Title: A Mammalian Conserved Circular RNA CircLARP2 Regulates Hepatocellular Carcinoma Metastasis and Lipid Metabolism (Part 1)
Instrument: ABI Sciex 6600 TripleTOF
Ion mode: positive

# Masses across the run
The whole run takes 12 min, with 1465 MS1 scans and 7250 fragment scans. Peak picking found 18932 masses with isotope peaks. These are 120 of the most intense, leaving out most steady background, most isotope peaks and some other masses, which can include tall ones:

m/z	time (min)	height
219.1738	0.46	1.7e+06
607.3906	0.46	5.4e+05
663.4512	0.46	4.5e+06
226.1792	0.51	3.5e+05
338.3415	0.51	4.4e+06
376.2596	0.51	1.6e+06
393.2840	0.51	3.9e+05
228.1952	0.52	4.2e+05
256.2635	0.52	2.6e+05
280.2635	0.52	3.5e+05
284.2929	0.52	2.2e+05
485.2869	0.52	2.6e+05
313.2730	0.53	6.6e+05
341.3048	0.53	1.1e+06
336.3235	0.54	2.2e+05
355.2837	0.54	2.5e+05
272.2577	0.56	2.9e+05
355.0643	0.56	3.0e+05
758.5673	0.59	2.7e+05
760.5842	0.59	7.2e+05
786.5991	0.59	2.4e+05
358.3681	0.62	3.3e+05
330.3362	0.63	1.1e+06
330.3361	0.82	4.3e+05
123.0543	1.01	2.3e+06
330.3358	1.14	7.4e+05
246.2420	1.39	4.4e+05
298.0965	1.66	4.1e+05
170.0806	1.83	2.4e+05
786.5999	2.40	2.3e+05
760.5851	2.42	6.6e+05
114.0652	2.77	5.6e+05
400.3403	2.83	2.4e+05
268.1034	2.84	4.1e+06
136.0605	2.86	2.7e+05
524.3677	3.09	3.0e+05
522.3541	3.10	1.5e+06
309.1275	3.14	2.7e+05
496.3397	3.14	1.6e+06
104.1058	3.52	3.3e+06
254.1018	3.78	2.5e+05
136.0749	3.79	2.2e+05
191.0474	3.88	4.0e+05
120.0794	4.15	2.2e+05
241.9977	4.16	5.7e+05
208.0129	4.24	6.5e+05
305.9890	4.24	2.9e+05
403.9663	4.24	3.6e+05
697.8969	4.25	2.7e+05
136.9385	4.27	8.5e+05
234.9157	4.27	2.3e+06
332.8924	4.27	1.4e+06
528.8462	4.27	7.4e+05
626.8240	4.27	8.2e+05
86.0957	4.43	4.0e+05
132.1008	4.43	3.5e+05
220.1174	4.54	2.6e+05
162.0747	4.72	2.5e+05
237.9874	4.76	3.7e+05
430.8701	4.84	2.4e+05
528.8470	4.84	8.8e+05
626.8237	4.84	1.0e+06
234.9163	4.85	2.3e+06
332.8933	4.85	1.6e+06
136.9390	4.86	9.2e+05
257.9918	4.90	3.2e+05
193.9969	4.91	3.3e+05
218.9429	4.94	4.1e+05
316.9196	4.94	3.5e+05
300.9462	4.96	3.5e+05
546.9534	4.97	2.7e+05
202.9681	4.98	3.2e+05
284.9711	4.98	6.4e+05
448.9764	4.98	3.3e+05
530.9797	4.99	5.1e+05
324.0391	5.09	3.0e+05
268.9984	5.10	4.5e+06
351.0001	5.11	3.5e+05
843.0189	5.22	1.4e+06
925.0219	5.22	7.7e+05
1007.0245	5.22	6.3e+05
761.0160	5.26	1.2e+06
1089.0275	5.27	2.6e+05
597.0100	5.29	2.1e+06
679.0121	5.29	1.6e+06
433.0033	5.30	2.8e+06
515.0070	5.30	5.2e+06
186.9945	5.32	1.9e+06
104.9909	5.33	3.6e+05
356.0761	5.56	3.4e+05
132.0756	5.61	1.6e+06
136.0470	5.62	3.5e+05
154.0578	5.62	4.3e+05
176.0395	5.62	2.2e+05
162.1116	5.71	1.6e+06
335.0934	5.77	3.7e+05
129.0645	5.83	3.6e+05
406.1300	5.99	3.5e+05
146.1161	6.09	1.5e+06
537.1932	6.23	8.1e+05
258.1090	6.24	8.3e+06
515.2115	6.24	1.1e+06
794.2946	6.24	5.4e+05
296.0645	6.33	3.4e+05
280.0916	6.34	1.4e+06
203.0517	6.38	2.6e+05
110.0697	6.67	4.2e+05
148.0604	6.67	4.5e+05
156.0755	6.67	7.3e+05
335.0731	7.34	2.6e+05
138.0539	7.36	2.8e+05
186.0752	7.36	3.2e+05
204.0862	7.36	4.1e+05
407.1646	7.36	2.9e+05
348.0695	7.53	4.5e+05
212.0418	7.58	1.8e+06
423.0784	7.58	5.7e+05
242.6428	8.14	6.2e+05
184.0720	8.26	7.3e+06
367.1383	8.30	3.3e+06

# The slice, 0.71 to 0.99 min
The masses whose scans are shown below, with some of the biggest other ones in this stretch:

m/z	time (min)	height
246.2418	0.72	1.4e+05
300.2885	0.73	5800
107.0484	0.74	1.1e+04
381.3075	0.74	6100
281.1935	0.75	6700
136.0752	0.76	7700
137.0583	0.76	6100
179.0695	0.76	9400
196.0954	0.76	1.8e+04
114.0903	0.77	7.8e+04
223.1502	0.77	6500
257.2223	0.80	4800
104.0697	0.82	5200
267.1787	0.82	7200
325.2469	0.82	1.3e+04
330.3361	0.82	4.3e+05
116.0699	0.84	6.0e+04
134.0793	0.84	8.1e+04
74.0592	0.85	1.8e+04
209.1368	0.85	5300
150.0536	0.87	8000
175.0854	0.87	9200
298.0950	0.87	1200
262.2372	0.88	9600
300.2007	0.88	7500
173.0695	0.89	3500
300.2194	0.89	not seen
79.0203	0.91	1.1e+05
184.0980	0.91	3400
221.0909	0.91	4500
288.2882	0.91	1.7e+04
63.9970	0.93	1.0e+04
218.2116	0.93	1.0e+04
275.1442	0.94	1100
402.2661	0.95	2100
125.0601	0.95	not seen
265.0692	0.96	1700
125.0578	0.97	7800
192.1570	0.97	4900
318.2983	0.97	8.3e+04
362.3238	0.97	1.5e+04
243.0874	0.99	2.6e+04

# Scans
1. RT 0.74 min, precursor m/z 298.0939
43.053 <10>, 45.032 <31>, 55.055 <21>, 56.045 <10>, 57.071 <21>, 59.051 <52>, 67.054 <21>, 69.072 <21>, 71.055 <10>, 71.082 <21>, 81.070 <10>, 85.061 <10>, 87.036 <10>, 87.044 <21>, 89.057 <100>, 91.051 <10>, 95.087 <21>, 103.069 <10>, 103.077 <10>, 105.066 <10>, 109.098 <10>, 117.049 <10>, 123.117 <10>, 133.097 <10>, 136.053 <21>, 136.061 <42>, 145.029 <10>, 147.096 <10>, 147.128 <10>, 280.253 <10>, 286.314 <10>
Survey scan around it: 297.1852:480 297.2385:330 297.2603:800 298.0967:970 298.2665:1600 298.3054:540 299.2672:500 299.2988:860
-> Low-mass fragments fit 123.117 C9H15+, 95.087 C7H11+, 87.044 C4H7O2+, 57.071 C4H9+, 55.055 C4H7+, 45.032 C2H5O+. No confident formula. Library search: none. The spectrum may be mixed.

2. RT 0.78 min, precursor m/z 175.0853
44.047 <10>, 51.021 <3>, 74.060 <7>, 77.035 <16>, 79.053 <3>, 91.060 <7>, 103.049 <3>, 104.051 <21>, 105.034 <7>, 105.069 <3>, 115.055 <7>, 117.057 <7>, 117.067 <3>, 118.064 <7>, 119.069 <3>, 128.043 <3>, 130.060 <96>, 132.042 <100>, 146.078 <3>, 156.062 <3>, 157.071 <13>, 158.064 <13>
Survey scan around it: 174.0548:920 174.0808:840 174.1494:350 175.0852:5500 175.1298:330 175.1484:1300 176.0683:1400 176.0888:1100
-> Composition C10H11N2O+; not identified further. This scan alone may not settle the call. Much of the strong signal is not assigned to this ion.

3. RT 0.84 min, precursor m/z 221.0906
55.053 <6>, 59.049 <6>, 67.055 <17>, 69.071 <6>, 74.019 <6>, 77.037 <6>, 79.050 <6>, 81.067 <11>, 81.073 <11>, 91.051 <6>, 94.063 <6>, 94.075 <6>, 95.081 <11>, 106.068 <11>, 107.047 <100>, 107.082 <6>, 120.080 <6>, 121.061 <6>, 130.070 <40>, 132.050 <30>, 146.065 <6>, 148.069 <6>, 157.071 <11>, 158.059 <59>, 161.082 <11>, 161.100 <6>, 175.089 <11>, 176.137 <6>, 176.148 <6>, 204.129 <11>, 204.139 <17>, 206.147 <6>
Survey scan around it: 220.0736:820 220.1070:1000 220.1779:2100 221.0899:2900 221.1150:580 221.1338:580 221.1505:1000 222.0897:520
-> Composition C11H13N2O3+; not identified further. This scan alone may not settle the call. Much of the strong signal is not assigned to this ion. The spectrum may be mixed.

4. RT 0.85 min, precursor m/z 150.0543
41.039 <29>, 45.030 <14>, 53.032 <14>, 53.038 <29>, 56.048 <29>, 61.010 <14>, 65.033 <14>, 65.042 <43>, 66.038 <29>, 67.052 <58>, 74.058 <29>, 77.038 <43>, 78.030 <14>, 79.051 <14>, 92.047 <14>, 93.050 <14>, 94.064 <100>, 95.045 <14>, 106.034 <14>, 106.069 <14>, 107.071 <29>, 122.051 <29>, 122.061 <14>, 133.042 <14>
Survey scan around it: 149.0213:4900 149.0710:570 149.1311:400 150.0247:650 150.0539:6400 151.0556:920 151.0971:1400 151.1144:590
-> Composition C8H8NO2+; not identified further. Much of the strong signal is not assigned to this ion.

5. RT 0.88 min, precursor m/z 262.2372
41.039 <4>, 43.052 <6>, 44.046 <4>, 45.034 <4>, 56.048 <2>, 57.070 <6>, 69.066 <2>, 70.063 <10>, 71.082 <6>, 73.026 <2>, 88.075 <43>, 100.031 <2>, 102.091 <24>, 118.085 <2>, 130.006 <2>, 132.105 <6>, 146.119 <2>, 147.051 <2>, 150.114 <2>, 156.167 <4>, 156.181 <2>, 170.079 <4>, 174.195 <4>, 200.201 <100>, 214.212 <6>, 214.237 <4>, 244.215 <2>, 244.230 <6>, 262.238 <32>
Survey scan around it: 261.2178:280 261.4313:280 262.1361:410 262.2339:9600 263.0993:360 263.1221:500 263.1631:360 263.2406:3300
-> [M+H]+ of C14H31NO3; best candidate, uncertain: 2-[2-(2-hydroxyethoxy)ethyl-octylamino]ethanol, CCCCCCCCN(CCO)CCOCCO. Class: Organonitrogen compounds.
Peaks: m/z 41.039 C3H5+; m/z 45.034 C2H5O+; m/z 57.070 C4H9+; m/z 88.075 C4H10NO+; m/z 102.091 C5H12NO+; m/z 200.201 C12H26NO+ loss of C2H6O2; m/z 262.238 precursor
Structure candidates for C14H31NO3 [M+H]+, most likely first: 2-[2-(2-hydroxyethoxy)ethyl-octylamino]ethanol, CCCCCCCCN(CCO)CCOCCO: 0.68; something else: 0.32

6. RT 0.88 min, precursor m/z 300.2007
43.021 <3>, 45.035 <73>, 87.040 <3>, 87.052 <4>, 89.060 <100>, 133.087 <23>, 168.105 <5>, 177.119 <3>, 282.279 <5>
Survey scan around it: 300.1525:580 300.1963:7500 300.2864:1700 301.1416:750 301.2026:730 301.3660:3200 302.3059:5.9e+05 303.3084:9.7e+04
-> Composition C12H30NO7+; not identified further.
Peaks: m/z 89.060 C4H9O2+

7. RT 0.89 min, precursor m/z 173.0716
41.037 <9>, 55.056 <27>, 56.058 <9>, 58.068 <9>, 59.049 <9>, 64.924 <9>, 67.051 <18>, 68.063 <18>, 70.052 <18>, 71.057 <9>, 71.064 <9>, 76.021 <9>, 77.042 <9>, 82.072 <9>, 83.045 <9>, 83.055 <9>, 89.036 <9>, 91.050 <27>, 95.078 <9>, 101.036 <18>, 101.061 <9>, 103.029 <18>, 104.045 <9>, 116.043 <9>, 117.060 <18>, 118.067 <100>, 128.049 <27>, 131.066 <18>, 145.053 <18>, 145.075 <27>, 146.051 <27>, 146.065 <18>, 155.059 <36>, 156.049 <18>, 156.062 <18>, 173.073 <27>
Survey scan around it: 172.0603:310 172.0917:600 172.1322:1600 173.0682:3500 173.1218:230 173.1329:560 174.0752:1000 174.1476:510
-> Ion formula probably C10H9N2O+. This spectrum alone may not be enough to confirm it. Much of the strong signal is not assigned to this ion.

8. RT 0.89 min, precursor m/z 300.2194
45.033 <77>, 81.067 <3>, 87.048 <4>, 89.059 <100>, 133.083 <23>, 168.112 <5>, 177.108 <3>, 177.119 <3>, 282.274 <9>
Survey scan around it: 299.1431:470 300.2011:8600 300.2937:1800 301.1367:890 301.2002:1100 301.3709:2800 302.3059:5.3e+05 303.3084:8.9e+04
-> Low-mass fragments fit 89.059 C4H9O2+, 45.033 C2H5O+. No confident formula. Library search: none.

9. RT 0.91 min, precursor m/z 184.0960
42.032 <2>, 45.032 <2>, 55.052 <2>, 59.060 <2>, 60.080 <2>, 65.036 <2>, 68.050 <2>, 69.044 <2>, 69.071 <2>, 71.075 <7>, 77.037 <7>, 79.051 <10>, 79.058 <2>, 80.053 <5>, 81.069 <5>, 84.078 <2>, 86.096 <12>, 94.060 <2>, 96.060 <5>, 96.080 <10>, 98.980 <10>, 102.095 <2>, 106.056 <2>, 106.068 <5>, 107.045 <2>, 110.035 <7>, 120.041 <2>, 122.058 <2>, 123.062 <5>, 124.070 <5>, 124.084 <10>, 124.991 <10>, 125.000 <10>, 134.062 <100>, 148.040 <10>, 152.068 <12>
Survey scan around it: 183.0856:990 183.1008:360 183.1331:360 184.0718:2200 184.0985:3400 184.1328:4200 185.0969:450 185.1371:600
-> Ion formula probably C9H14NO3+. Much of the strong signal is not assigned to this ion. The spectrum may be mixed.

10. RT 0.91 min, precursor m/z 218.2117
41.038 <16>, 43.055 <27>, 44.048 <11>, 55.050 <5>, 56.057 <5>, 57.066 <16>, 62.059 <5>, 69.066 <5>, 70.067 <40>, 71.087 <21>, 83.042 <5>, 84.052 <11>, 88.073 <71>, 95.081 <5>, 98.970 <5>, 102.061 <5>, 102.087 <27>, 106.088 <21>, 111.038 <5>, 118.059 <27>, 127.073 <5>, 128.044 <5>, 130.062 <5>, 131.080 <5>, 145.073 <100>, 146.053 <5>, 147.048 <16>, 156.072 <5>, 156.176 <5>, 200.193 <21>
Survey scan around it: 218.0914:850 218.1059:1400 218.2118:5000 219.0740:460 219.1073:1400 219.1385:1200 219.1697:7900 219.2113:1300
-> Ion formula probably C12H28NO2+. This scan alone may not settle the call. Much of the strong signal is not assigned to this ion.

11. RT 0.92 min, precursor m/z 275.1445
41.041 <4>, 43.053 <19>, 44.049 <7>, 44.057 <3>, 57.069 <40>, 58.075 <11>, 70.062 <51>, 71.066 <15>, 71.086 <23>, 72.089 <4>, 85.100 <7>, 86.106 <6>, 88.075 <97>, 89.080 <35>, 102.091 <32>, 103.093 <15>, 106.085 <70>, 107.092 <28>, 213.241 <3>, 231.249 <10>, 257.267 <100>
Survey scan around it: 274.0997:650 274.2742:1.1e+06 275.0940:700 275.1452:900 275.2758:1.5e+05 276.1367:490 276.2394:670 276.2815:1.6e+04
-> Low-mass fragments fit 106.085 C4H12NO2+, 88.075 C4H10NO+, 85.100 C6H13+, 71.086 C5H11+, 57.069 C4H9+, 44.049 C2H6N+, 43.053 C3H7+. No confident formula. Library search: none. The spectrum may be mixed.

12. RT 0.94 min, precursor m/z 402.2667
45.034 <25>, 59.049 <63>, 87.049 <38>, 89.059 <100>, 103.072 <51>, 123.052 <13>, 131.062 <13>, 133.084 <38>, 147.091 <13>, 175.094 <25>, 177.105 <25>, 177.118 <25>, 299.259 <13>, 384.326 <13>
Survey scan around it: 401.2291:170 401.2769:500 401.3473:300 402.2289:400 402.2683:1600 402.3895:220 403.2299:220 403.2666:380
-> Ion formula probably C17H40NO9+. This scan alone may not settle the call.
Peaks: m/z 45.034 C2H5O+; m/z 59.049 C3H7O+; m/z 89.059 C4H9O2+; m/z 133.084 C6H13O3+
Structure candidates for C17H36O9 [M+NH4]+, most likely first: COCCOCCOCCOCCOCCOCCOCCOCCO: 0.27; something else: 0.73

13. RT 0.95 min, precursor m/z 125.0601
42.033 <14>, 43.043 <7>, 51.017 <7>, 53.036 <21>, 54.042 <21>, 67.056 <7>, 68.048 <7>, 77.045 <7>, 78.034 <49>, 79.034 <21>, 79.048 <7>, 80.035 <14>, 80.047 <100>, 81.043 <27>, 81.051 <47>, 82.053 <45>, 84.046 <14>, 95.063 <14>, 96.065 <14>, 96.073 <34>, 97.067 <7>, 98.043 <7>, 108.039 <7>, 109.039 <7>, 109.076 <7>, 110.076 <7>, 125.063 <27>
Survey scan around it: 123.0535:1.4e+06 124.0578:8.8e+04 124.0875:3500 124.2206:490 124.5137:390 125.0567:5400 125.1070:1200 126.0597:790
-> Low-mass fragments fit 84.046 C4H6NO+, 78.034 C5H4N+. No confident formula. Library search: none.

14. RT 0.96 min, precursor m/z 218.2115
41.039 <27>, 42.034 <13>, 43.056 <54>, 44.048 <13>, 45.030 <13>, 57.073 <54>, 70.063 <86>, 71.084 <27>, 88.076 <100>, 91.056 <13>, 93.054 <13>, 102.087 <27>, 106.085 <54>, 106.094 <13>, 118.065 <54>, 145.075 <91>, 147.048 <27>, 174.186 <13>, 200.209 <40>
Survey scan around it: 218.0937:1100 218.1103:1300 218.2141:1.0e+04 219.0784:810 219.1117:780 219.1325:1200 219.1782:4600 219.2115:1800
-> Low-mass fragments fit 174.186 C10H24NO+, 106.085 C4H12NO2+, 88.076 C4H10NO+, 71.084 C5H11+. No confident formula. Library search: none.

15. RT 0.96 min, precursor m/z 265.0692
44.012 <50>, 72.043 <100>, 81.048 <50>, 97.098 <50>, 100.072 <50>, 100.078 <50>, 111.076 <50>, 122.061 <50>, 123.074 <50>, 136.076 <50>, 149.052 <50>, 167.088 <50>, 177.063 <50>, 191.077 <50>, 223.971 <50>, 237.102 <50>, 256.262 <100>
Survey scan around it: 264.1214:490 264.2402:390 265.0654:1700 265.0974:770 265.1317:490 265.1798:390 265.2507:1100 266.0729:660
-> Composition C12H10N4NaO2+; not identified further. This ion alone may not settle the call. Much of the strong signal is not assigned to this ion.

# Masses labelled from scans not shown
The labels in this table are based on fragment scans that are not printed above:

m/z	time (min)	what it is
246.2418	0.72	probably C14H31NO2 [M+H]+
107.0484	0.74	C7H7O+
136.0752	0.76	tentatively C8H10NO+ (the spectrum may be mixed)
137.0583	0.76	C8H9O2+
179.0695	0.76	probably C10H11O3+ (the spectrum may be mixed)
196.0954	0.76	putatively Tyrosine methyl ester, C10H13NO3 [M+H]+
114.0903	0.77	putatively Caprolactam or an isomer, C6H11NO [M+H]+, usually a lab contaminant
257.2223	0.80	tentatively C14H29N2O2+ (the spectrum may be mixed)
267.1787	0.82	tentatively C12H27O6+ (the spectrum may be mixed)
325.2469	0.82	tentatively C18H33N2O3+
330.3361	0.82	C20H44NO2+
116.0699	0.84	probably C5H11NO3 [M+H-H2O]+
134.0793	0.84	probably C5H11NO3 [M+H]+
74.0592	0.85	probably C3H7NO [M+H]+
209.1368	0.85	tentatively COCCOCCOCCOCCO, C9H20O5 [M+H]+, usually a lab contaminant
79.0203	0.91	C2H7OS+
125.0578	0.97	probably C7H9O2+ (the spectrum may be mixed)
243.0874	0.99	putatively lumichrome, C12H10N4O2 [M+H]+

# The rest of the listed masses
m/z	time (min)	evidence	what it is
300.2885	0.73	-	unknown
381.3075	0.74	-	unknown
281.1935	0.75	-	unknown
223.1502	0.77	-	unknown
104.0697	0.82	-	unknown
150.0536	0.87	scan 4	probably C8H8NO2+ (the spectrum may be mixed)
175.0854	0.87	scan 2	probably C10H11N2O+ (the spectrum may be mixed)
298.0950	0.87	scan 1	unknown
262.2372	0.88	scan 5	tentatively 2-[2-(2-hydroxyethoxy)ethyl-octylamino]ethanol, C14H31NO3 [M+H]+, usually a lab contaminant
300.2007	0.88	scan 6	C12H30NO7+
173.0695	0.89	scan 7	tentatively C10H9N2O+ (the spectrum may be mixed)
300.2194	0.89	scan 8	unknown
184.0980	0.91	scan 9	tentatively C9H14NO3+ (the spectrum may be mixed)
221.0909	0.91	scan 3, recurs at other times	probably C11H13N2O3+ (the spectrum may be mixed) (perhaps background, or a peak's tail)
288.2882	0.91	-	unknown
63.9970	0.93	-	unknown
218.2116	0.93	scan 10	tentatively C12H28NO2+ (the spectrum may be mixed)
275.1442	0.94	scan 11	unknown
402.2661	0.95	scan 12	tentatively C17H40NO9+
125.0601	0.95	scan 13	unknown
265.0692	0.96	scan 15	probably C12H10N4NaO2+ (the spectrum may be mixed)
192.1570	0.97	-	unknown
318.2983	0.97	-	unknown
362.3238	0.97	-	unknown